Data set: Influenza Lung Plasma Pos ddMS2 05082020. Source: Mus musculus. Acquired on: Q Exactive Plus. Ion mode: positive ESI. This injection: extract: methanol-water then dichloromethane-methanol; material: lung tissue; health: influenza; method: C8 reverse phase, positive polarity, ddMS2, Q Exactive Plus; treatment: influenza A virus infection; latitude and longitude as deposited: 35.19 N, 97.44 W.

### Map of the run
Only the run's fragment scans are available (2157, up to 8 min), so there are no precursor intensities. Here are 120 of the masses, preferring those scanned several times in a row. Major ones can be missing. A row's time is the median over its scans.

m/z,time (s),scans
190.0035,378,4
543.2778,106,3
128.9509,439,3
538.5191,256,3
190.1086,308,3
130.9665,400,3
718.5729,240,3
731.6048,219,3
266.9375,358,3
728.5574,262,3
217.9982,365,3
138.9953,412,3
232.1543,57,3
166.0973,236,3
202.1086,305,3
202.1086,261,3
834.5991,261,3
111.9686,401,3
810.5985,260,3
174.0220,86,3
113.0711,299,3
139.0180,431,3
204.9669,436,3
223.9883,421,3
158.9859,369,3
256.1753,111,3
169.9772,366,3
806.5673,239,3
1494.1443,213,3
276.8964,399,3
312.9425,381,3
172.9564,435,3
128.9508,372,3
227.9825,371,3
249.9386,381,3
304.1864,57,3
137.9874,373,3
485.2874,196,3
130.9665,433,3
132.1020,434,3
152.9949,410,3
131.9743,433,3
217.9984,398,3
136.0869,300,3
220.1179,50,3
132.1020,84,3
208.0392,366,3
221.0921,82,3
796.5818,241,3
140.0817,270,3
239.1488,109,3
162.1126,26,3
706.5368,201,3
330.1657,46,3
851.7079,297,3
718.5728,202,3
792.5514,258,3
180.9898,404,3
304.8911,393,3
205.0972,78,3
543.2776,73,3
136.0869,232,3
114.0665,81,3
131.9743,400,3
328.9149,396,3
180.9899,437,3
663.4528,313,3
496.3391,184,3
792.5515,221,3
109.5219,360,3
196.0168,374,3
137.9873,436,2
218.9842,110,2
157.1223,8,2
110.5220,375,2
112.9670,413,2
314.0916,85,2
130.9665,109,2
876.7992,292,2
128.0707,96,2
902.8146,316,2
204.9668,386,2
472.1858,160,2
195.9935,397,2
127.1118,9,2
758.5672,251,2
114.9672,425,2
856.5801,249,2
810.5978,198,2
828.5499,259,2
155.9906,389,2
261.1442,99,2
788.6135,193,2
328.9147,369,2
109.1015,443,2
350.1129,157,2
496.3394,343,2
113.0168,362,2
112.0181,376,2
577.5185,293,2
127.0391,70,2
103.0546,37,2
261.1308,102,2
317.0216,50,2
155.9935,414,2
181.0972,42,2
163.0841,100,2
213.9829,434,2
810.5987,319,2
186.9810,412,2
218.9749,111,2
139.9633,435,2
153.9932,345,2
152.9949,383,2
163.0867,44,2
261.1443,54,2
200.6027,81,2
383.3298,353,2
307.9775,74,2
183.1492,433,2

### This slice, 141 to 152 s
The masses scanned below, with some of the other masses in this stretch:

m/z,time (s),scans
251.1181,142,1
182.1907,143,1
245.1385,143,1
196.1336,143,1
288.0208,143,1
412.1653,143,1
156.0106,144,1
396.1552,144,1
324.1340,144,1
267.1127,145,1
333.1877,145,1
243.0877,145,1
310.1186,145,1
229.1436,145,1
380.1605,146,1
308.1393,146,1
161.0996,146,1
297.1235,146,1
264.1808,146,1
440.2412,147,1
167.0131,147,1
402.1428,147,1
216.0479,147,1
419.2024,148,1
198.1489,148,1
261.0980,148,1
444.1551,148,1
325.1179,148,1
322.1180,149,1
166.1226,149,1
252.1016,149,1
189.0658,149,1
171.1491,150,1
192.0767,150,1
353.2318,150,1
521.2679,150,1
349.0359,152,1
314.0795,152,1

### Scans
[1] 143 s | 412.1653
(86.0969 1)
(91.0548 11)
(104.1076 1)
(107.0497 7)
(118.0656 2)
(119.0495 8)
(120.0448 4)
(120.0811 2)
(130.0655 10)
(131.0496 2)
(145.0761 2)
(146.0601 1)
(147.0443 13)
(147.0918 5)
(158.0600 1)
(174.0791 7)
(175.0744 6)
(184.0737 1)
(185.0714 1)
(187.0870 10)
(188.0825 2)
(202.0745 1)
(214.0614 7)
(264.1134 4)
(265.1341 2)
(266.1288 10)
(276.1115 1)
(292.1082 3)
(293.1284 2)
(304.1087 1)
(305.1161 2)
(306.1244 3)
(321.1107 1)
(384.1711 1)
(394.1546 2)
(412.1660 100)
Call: C25H22N3O3+; most likely C25H21N3O3 as [M+H]+. No structure assigned. Estimated probability 0.98.
Peaks:
- m/z 86.0969 C5H12N+
- m/z 91.0548 C7H7+
- m/z 107.0497 C7H7O+
- m/z 118.0656 C8H8N+
- m/z 119.0495 C8H7O+
- m/z 120.0448 C7H6NO+
- m/z 120.0811 C8H10N+
- m/z 130.0655 C9H8N+
- m/z 131.0496 C9H7O+
- m/z 145.0761 C9H9N2+
- m/z 146.0601 C9H8NO+
- m/z 147.0443 C9H7O2+
- m/z 147.0918 C9H11N2+
- m/z 158.0600 C10H8NO+
- m/z 174.0791 C10H10N2O+•
- m/z 175.0744 C9H9N3O+•
- m/z 185.0714 C11H9N2O+
- m/z 187.0870 C11H11N2O+
- m/z 188.0825 C10H10N3O+
- m/z 214.0614 C11H8N3O2+
- m/z 264.1134 C16H14N3O+
- m/z 265.1341 C17H17N2O+
- m/z 292.1082 C17H14N3O2+
- m/z 304.1087 C18H14N3O2+
- m/z 305.1161 C18H15N3O2+•
- m/z 306.1244 C18H16N3O2+
- m/z 384.1711 C24H22N3O2+ (CO lost)
- m/z 412.1660 precursor

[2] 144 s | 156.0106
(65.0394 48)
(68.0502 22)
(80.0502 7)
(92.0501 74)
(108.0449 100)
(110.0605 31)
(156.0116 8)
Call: Ion formula C6H6NO2S+; adduct and structure open. Estimated probability 1.00. Class: Benzene and substituted derivatives.
Peaks:
- m/z 65.0394 C5H5+ (CHNO2S lost)
- m/z 68.0502 C4H6N+ (C2O2S lost)
- m/z 80.0502 C5H6N+ (CO2S lost)
- m/z 92.0501 C6H6N+ (O2S lost)
- m/z 108.0449 C6H6NO+ (OS lost)
- m/z 156.0116 precursor

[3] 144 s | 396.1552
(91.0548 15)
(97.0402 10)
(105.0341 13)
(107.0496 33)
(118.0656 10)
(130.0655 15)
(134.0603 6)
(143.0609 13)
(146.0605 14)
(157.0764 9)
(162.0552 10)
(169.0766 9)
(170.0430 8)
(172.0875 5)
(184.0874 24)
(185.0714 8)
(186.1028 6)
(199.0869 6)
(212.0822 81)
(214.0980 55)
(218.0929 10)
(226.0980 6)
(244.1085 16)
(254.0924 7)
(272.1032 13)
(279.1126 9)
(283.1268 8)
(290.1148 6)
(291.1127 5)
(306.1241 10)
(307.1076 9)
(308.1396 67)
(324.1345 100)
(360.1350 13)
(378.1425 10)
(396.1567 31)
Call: Candidate ion formulas, none certain: C21H22N3O5+ 0.87. If right, neutral C21H21N3O5, [M+H]+. Under C21H22N3O5+: fragment formulas: 360.1350 C21H18N3O3+, 324.1345 C18H18N3O3+, 308.1396 C18H18N3O2+, 306.1241 C18H16N3O2+, 290.1148 C14H16N3O4+, 272.1032 C14H14N3O3+, 244.1085 C13H14N3O2+, 226.0980 C13H12N3O+, 218.0929 C11H12N3O2+, 214.0980 C12H12N3O+, 212.0822 C12H10N3O+, 199.0869 C12H11N2O+, 186.1028 C11H12N3+, 185.0714 C11H9N2O+, 184.0874 C11H10N3+, 172.0875 C10H10N3+, 169.0766 C11H9N2+, 162.0552 C9H8NO2+, 157.0764 C10H9N2+, 146.0605 C9H8NO+, 143.0609 C9H7N2+, 134.0603 C8H8NO+, 130.0655 C9H8N+, 118.0656 C8H8N+, 107.0496 C7H7O+, 105.0341 C7H5O+, 97.0402 C4H5N2O+, 91.0548 C7H7+.

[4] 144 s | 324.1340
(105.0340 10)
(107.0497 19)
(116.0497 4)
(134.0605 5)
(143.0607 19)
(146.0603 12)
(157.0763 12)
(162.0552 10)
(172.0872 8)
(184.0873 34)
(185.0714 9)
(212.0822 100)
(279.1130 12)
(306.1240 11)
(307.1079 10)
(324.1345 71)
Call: Ion formula C18H18N3O3+; adduct and structure open. Estimated probability 0.97.
Peaks:
- m/z 105.0340 C7H5O+
- m/z 107.0497 C7H7O+
- m/z 116.0497 C8H6N+
- m/z 134.0605 C8H8NO+
- m/z 143.0607 C9H7N2+
- m/z 146.0603 C9H8NO+
- m/z 157.0763 C10H9N2+
- m/z 162.0552 C9H8NO2+
- m/z 172.0872 C10H10N3+
- m/z 184.0873 C11H10N3+
- m/z 185.0714 C11H9N2O+
- m/z 212.0822 C12H10N3O+
- m/z 279.1130 C17H15N2O2+ (CH3NO lost)
- m/z 306.1240 C18H16N3O2+ (H2O lost)
- m/z 307.1079 C18H15N2O3+ (NH3 lost)
- m/z 324.1345 precursor

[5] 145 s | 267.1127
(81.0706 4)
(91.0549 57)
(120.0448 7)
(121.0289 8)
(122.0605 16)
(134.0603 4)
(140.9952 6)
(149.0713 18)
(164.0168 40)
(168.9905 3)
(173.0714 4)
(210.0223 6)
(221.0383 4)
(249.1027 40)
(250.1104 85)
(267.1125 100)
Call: Losses from the precursor: H2O to 249.1027. Fragments with one fitting formula: 122.0605 C7H8NO+, 91.0549 C7H7+. Often a marker: 91.0549 (benzyl or tropylium); isomers are possible.

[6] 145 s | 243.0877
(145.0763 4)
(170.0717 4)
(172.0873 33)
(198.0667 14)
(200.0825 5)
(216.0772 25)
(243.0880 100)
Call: C12H10N4O2, seen as [M+H]+. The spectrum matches lumichrome, Cc1cc2nc3nc(O)nc(O)c3nc2cc1C (MSI level 2). Class: Organoheterocyclic compounds / Pteridines and derivatives.
Peaks:
- m/z 145.0763 C9H9N2+ (C3H2N2O2 lost)
- m/z 170.0717 C10H8N3+ (C2H3NO2 lost)
- m/z 172.0873 C10H10N3+ (C2HNO2 lost)
- m/z 198.0667 C11H8N3O+ (CH3NO lost)
- m/z 200.0825 C11H10N3O+ (HNCO lost)
- m/z 216.0772 C11H10N3O2+ (HCN lost)
- m/z 243.0880 precursor

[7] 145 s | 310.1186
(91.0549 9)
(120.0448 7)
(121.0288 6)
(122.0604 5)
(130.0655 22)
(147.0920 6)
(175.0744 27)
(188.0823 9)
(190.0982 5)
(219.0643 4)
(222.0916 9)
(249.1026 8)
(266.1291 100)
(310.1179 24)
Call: Tentative composition C17H16N3O3+. Estimated probability 0.55.
Peaks:
- m/z 91.0549 C7H7+
- m/z 120.0448 C7H6NO+
- m/z 121.0288 C7H5O2+
- m/z 122.0604 C7H8NO+
- m/z 130.0655 C9H8N+
- m/z 147.0920 C9H11N2+
- m/z 175.0744 C9H9N3O+•
- m/z 188.0823 C10H10N3O+
- m/z 190.0982 C10H12N3O+
- m/z 222.0916 C15H12NO+ (C2H4N2O2 lost)
- m/z 249.1026 C16H13N2O+ (CH3NO2 lost)
- m/z 266.1291 C16H16N3O+ (CO2 lost)
- m/z 310.1179 precursor

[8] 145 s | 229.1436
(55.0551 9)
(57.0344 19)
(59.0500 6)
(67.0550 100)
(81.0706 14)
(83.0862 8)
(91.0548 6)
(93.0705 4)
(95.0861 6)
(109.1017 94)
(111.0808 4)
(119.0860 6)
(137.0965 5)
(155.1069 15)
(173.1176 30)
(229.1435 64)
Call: C12H21O4+; most likely C12H20O4 as [M+H]+. No structure assigned. Estimated probability 0.96.
Peaks:
- m/z 55.0551 C4H7+
- m/z 57.0344 C3H5O+
- m/z 59.0500 C3H7O+
- m/z 67.0550 C5H7+
- m/z 81.0706 C6H9+
- m/z 83.0862 C6H11+
- m/z 91.0548 C7H7+
- m/z 93.0705 C7H9+
- m/z 95.0861 C7H11+
- m/z 109.1017 C8H13+
- m/z 111.0808 C7H11O+
- m/z 119.0860 C9H11+
- m/z 137.0965 C9H13O+ (C3H8O3 lost)
- m/z 155.1069 C9H15O2+ (C3H6O2 lost)
- m/z 173.1176 C9H17O3+ (C3H4O lost)
- m/z 229.1435 precursor

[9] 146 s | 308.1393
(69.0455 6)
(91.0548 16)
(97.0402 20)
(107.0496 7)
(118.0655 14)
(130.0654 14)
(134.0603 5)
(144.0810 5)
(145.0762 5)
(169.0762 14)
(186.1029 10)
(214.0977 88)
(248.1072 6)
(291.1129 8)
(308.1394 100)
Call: Ion formula C18H18N3O2+; adduct and structure open. Estimated probability 0.99.
Peaks:
- m/z 69.0455 C3H5N2+
- m/z 91.0548 C7H7+
- m/z 97.0402 C4H5N2O+
- m/z 107.0496 C7H7O+
- m/z 118.0655 C8H8N+
- m/z 130.0654 C9H8N+
- m/z 134.0603 C8H8NO+
- m/z 144.0810 C10H10N+
- m/z 145.0762 C9H9N2+
- m/z 169.0762 C11H9N2+
- m/z 186.1029 C11H12N3+
- m/z 214.0977 C12H12N3O+ (C6H6O lost)
- m/z 248.1072 C17H14NO+ (CH4N2O lost)
- m/z 291.1129 C18H15N2O2+ (NH3 lost)
- m/z 308.1394 precursor

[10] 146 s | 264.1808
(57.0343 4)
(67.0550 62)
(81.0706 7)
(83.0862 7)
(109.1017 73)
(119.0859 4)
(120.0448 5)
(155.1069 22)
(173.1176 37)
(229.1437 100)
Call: A weak lead: MG 9:1;O, C12H22O5, [M+NH4]+. Estimated probability 0.56.
Peaks:
- m/z 57.0343 C3H5O+
- m/z 67.0550 C5H7+
- m/z 81.0706 C6H9+
- m/z 83.0862 C6H11+
- m/z 109.1017 C8H13+
- m/z 119.0859 C9H11+
- m/z 155.1069 C9H15O2+
- m/z 173.1176 C9H17O3+ (C3H9NO2 lost)
- m/z 229.1437 C12H21O4+ (H2O + NH3 lost)

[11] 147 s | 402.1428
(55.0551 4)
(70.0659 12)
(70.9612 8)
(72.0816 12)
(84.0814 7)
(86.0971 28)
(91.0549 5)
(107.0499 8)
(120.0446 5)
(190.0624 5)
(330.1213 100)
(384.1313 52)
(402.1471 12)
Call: Fragments with one fitting formula: 107.0499 C7H7O+, 91.0549 C7H7+, 86.0971 C5H12N+, 84.0814 C5H10N+, 72.0816 C4H10N+, 70.0659 C4H8N+. Often a marker: 86.0971 (leucine or isoleucine immonium); isomers are possible.

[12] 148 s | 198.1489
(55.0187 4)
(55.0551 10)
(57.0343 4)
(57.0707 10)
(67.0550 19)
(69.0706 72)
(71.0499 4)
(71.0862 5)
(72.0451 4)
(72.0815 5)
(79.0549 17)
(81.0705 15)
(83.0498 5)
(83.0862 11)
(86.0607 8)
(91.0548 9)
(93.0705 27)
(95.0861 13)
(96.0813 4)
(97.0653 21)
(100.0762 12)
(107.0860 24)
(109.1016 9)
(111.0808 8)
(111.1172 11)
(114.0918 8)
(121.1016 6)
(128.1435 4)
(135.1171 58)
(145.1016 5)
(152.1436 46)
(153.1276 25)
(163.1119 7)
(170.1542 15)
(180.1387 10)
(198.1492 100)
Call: Ion formula C11H20NO2+; adduct and structure open. Estimated probability 1.00.
Peaks:
- m/z 55.0187 C3H3O+
- m/z 55.0551 C4H7+
- m/z 57.0343 C3H5O+
- m/z 57.0707 C4H9+
- m/z 67.0550 C5H7+
- m/z 69.0706 C5H9+
- m/z 71.0499 C4H7O+
- m/z 71.0862 C5H11+
- m/z 72.0451 C3H6NO+
- m/z 72.0815 C4H10N+
- m/z 79.0549 C6H7+
- m/z 81.0705 C6H9+
- m/z 83.0498 C5H7O+
- m/z 83.0862 C6H11+
- m/z 86.0607 C4H8NO+
- m/z 91.0548 C7H7+
- m/z 93.0705 C7H9+
- m/z 95.0861 C7H11+
- m/z 96.0813 C6H10N+
- m/z 97.0653 C6H9O+
- m/z 100.0762 C5H10NO+ (C6H10O lost)
- m/z 107.0860 C8H11+ (C3H9NO2 lost)
- m/z 109.1016 C8H13+ (C3H7NO2 lost)
- m/z 111.0808 C7H11O+ (C4H9NO lost)
- m/z 111.1172 C8H15+ (C3H5NO2 lost)
- m/z 114.0918 C6H12NO+ (C5H8O lost)
- m/z 121.1016 C9H13+ (C2H7NO2 lost)
- m/z 128.1435 C8H18N+ (C3H2O2 lost)
- m/z 135.1171 C10H15+ (CH5NO2 lost)
- m/z 145.1016 C11H13+ (2 H2O + NH3 lost)
- m/z 152.1436 C10H18N+ (CH2O2 lost)
- m/z 153.1276 C10H17O+ (CH3NO lost)
- m/z 163.1119 C11H15O+ (H2O + NH3 lost)
- m/z 170.1542 C10H20NO+ (CO lost)
- m/z 180.1387 C11H18NO+ (H2O lost)
- m/z 198.1492 precursor

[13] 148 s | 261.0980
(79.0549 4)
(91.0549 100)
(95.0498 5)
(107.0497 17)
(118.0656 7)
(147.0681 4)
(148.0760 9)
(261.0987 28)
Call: Neutral formula C12H12N4O3 ([M+H]+); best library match Benznidazole, SMILES O=C(Cn1ccnc1[N+](=O)[O-])NCc1ccccc1. Compound class: Allyl-type 1,3-dipolar organic compounds.
Peaks:
- m/z 79.0549 C6H7+ from *c1ccccc1
- m/z 91.0549 C7H7+ benzyl/tropylium
- m/z 95.0498 C6H7O+
- m/z 107.0497 C7H7O+
- m/z 118.0656 C8H8N+
- m/z 147.0681 C7H7N4+
- m/z 148.0760 C9H10NO+ from *CC(=O)NCc1ccccc1
- m/z 261.0987 precursor

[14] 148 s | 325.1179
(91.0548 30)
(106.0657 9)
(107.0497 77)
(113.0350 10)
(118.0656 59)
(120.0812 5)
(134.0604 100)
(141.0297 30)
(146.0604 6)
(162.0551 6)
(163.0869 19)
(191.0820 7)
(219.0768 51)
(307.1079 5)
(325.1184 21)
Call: C18H17N2O4+; most likely C18H16N2O4 as [M+H]+. No structure assigned. Estimated probability 0.94.
Peaks:
- m/z 91.0548 C7H7+
- m/z 106.0657 C7H8N+
- m/z 107.0497 C7H7O+
- m/z 113.0350 C4H5N2O2+
- m/z 118.0656 C8H8N+
- m/z 120.0812 C8H10N+
- m/z 134.0604 C8H8NO+
- m/z 141.0297 C5H5N2O3+
- m/z 146.0604 C9H8NO+
- m/z 162.0551 C9H8NO2+
- m/z 163.0869 C9H11N2O+
- m/z 191.0820 C10H11N2O2+
- m/z 219.0768 C11H11N2O3+
- m/z 307.1079 C18H15N2O3+ (H2O lost)
- m/z 325.1184 precursor

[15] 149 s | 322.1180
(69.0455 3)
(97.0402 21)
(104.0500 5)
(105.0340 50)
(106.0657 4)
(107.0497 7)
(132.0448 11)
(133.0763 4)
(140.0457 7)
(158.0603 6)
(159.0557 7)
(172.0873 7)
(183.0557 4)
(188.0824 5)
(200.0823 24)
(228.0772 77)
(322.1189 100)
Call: C18H16N3O3+; most likely C18H15N3O3 as [M+H]+. No structure assigned. Estimated probability 0.80.
Peaks:
- m/z 69.0455 C3H5N2+
- m/z 97.0402 C4H5N2O+
- m/z 104.0500 C7H6N+
- m/z 105.0340 C7H5O+
- m/z 106.0657 C7H8N+
- m/z 107.0497 C7H7O+
- m/z 132.0448 C8H6NO+
- m/z 133.0763 C8H9N2+
- m/z 140.0457 C5H6N3O2+
- m/z 158.0603 C10H8NO+
- m/z 159.0557 C9H7N2O+
- m/z 172.0873 C10H10N3+
- m/z 183.0557 C11H7N2O+
- m/z 188.0824 C10H10N3O+
- m/z 200.0823 C11H10N3O+
- m/z 228.0772 C12H10N3O2+ (C6H6O lost)
- m/z 322.1189 precursor

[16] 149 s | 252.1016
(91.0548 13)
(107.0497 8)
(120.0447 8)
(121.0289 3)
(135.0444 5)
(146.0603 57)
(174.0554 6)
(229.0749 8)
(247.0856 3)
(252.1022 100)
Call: Ion formula C16H14NO2+; adduct and structure open. Estimated probability 0.99.
Peaks:
- m/z 91.0548 C7H7+
- m/z 107.0497 C7H7O+
- m/z 120.0447 C7H6NO+
- m/z 121.0289 C7H5O2+
- m/z 135.0444 C8H7O2+
- m/z 146.0603 C9H8NO+
- m/z 174.0554 C10H8NO2+ (C6H6 lost)
- m/z 252.1022 precursor

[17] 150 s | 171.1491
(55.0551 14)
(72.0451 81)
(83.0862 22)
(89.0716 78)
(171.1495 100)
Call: C9H19N2O+; most likely C9H18N2O as [M+H]+. No structure assigned. Estimated probability 0.90.
Candidates for C9H18N2O [M+H]+, with the chance of each:
- 3-Cyclohexyl-1,1-dimethylurea, CN(C)C(=O)NC1CCCCC1: 0.28
- none of these: 0.72
Peaks:
- m/z 55.0551 C4H7+
- m/z 72.0451 C3H6NO+ (C6H13N lost)
- m/z 83.0862 C6H11+ (C3H8N2O lost)
- m/z 89.0716 C3H9N2O+ (C6H10 lost)
- m/z 171.1495 precursor

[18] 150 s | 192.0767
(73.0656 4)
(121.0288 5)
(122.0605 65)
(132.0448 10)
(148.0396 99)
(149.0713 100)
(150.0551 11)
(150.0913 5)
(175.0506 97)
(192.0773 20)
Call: Tentative composition C9H10N3O2+. Estimated probability 0.77.
Candidates for C9H9N3O2 [M+H]+, with the chance of each:
- 4-amino-5-(4-hydroxyphenyl)-1,5-dihydroimidazol-2-one, NC1=NC(=O)NC1c1ccc(O)cc1: 0.39
- none of these: 0.61
Peaks:
- m/z 121.0288 C7H5O2+ (C2H5N3 lost)
- m/z 122.0605 C7H8NO+ (C2H2N2O lost)
- m/z 132.0448 C8H6NO+ (CH4N2O lost)
- m/z 148.0396 C8H6NO2+ (CH4N2 lost)
- m/z 149.0713 C8H9N2O+ (HNCO lost)
- m/z 150.0551 C8H8NO2+ (CH2N2 lost)
- m/z 175.0506 C9H7N2O2+ (NH3 lost)
- m/z 192.0773 precursor

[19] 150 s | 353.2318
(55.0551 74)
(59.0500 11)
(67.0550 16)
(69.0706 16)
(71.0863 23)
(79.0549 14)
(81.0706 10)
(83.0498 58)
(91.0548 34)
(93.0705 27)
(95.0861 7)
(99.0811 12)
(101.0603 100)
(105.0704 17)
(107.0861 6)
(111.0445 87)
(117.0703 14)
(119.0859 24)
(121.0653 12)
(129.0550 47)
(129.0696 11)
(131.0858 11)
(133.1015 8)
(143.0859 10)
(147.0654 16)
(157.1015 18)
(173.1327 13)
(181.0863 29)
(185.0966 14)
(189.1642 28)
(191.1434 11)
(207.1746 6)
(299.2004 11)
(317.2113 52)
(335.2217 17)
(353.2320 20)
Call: Ion formula C20H33O5+; adduct and structure open. Estimated probability 1.00.
Peaks:
- m/z 55.0551 C4H7+
- m/z 59.0500 C3H7O+
- m/z 67.0550 C5H7+
- m/z 69.0706 C5H9+
- m/z 71.0863 C5H11+
- m/z 79.0549 C6H7+
- m/z 81.0706 C6H9+
- m/z 83.0498 C5H7O+
- m/z 91.0548 C7H7+
- m/z 93.0705 C7H9+
- m/z 95.0861 C7H11+
- m/z 99.0811 C6H11O+
- m/z 101.0603 C5H9O2+
- m/z 105.0704 C8H9+
- m/z 107.0861 C8H11+
- m/z 111.0445 C6H7O2+
- m/z 117.0703 C9H9+
- m/z 119.0859 C9H11+
- m/z 121.0653 C8H9O+
- m/z 129.0550 C6H9O3+
- m/z 129.0696 C10H9+
- m/z 131.0858 C10H11+
- m/z 133.1015 C10H13+
- m/z 143.0859 C11H11+
- m/z 147.0654 C6H11O4+
- m/z 157.1015 C12H13+
- m/z 173.1327 C13H17+
- m/z 181.0863 C10H13O3+
- m/z 185.0966 C13H13O+
- m/z 189.1642 C14H21+
- m/z 191.1434 C13H19O+
- m/z 207.1746 C14H23O+
- m/z 317.2113 C20H29O3+ (2 H2O lost)
- m/z 353.2320 precursor

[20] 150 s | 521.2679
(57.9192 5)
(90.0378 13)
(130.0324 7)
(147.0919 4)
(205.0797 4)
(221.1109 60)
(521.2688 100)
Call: Candidate ion formulas, none certain: C27H41N2O6S+ 0.57. Under C27H41N2O6S+: assigned ions: 221.1109 C12H17N2S+, 205.0797 C11H13N2S+, 147.0919 C9H11N2+, 130.0324 C5H8NOS+, 90.0378 C3H8NS+.

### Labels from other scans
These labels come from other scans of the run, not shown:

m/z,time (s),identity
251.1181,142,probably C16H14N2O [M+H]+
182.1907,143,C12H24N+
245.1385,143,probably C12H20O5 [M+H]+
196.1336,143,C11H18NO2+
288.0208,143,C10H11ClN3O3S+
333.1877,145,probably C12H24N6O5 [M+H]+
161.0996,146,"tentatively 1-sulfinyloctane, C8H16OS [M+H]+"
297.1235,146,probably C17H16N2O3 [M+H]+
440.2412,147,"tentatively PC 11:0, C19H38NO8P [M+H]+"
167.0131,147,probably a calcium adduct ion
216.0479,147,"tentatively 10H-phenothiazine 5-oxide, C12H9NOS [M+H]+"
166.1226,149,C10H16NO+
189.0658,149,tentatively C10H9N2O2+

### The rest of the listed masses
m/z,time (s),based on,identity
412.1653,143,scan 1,probably C25H21N3O3 [M+H]+
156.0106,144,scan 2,C6H6NO2S+
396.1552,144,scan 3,unknown
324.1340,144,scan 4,C18H18N3O3+
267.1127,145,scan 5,unknown
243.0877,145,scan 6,"putatively lumichrome, C12H10N4O2 [M+H]+"
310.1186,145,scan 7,tentatively C17H16N3O3+
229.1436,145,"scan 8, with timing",probably [M+H-H2O]+ of the molecule that gives 264.1808 (tentatively MG 9:1;O)
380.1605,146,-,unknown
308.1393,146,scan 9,C18H18N3O2+
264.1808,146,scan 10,"tentatively MG 9:1;O, C12H22O5 [M+NH4]+"
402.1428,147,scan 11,unknown
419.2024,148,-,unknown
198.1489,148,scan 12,C11H20NO2+
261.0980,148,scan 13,"putatively Benznidazole, C12H12N4O3 [M+H]+"
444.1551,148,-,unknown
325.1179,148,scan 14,probably C18H16N2O4 [M+H]+
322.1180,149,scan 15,probably C18H15N3O3 [M+H]+
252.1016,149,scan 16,C16H14NO2+
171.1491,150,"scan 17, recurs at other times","probably C9H18N2O [M+H]+ (perhaps background, or a peak's tail)"
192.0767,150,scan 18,tentatively C9H10N3O2+
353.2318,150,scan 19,C20H33O5+
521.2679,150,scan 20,unknown
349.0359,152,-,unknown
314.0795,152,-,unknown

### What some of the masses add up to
- At 146 s, 2 masses probably come from one molecule, tentatively MG 9:1;O (C12H22O5): 264.1808 [M+NH4]+ and 229.1436 [M+H-H2O]+.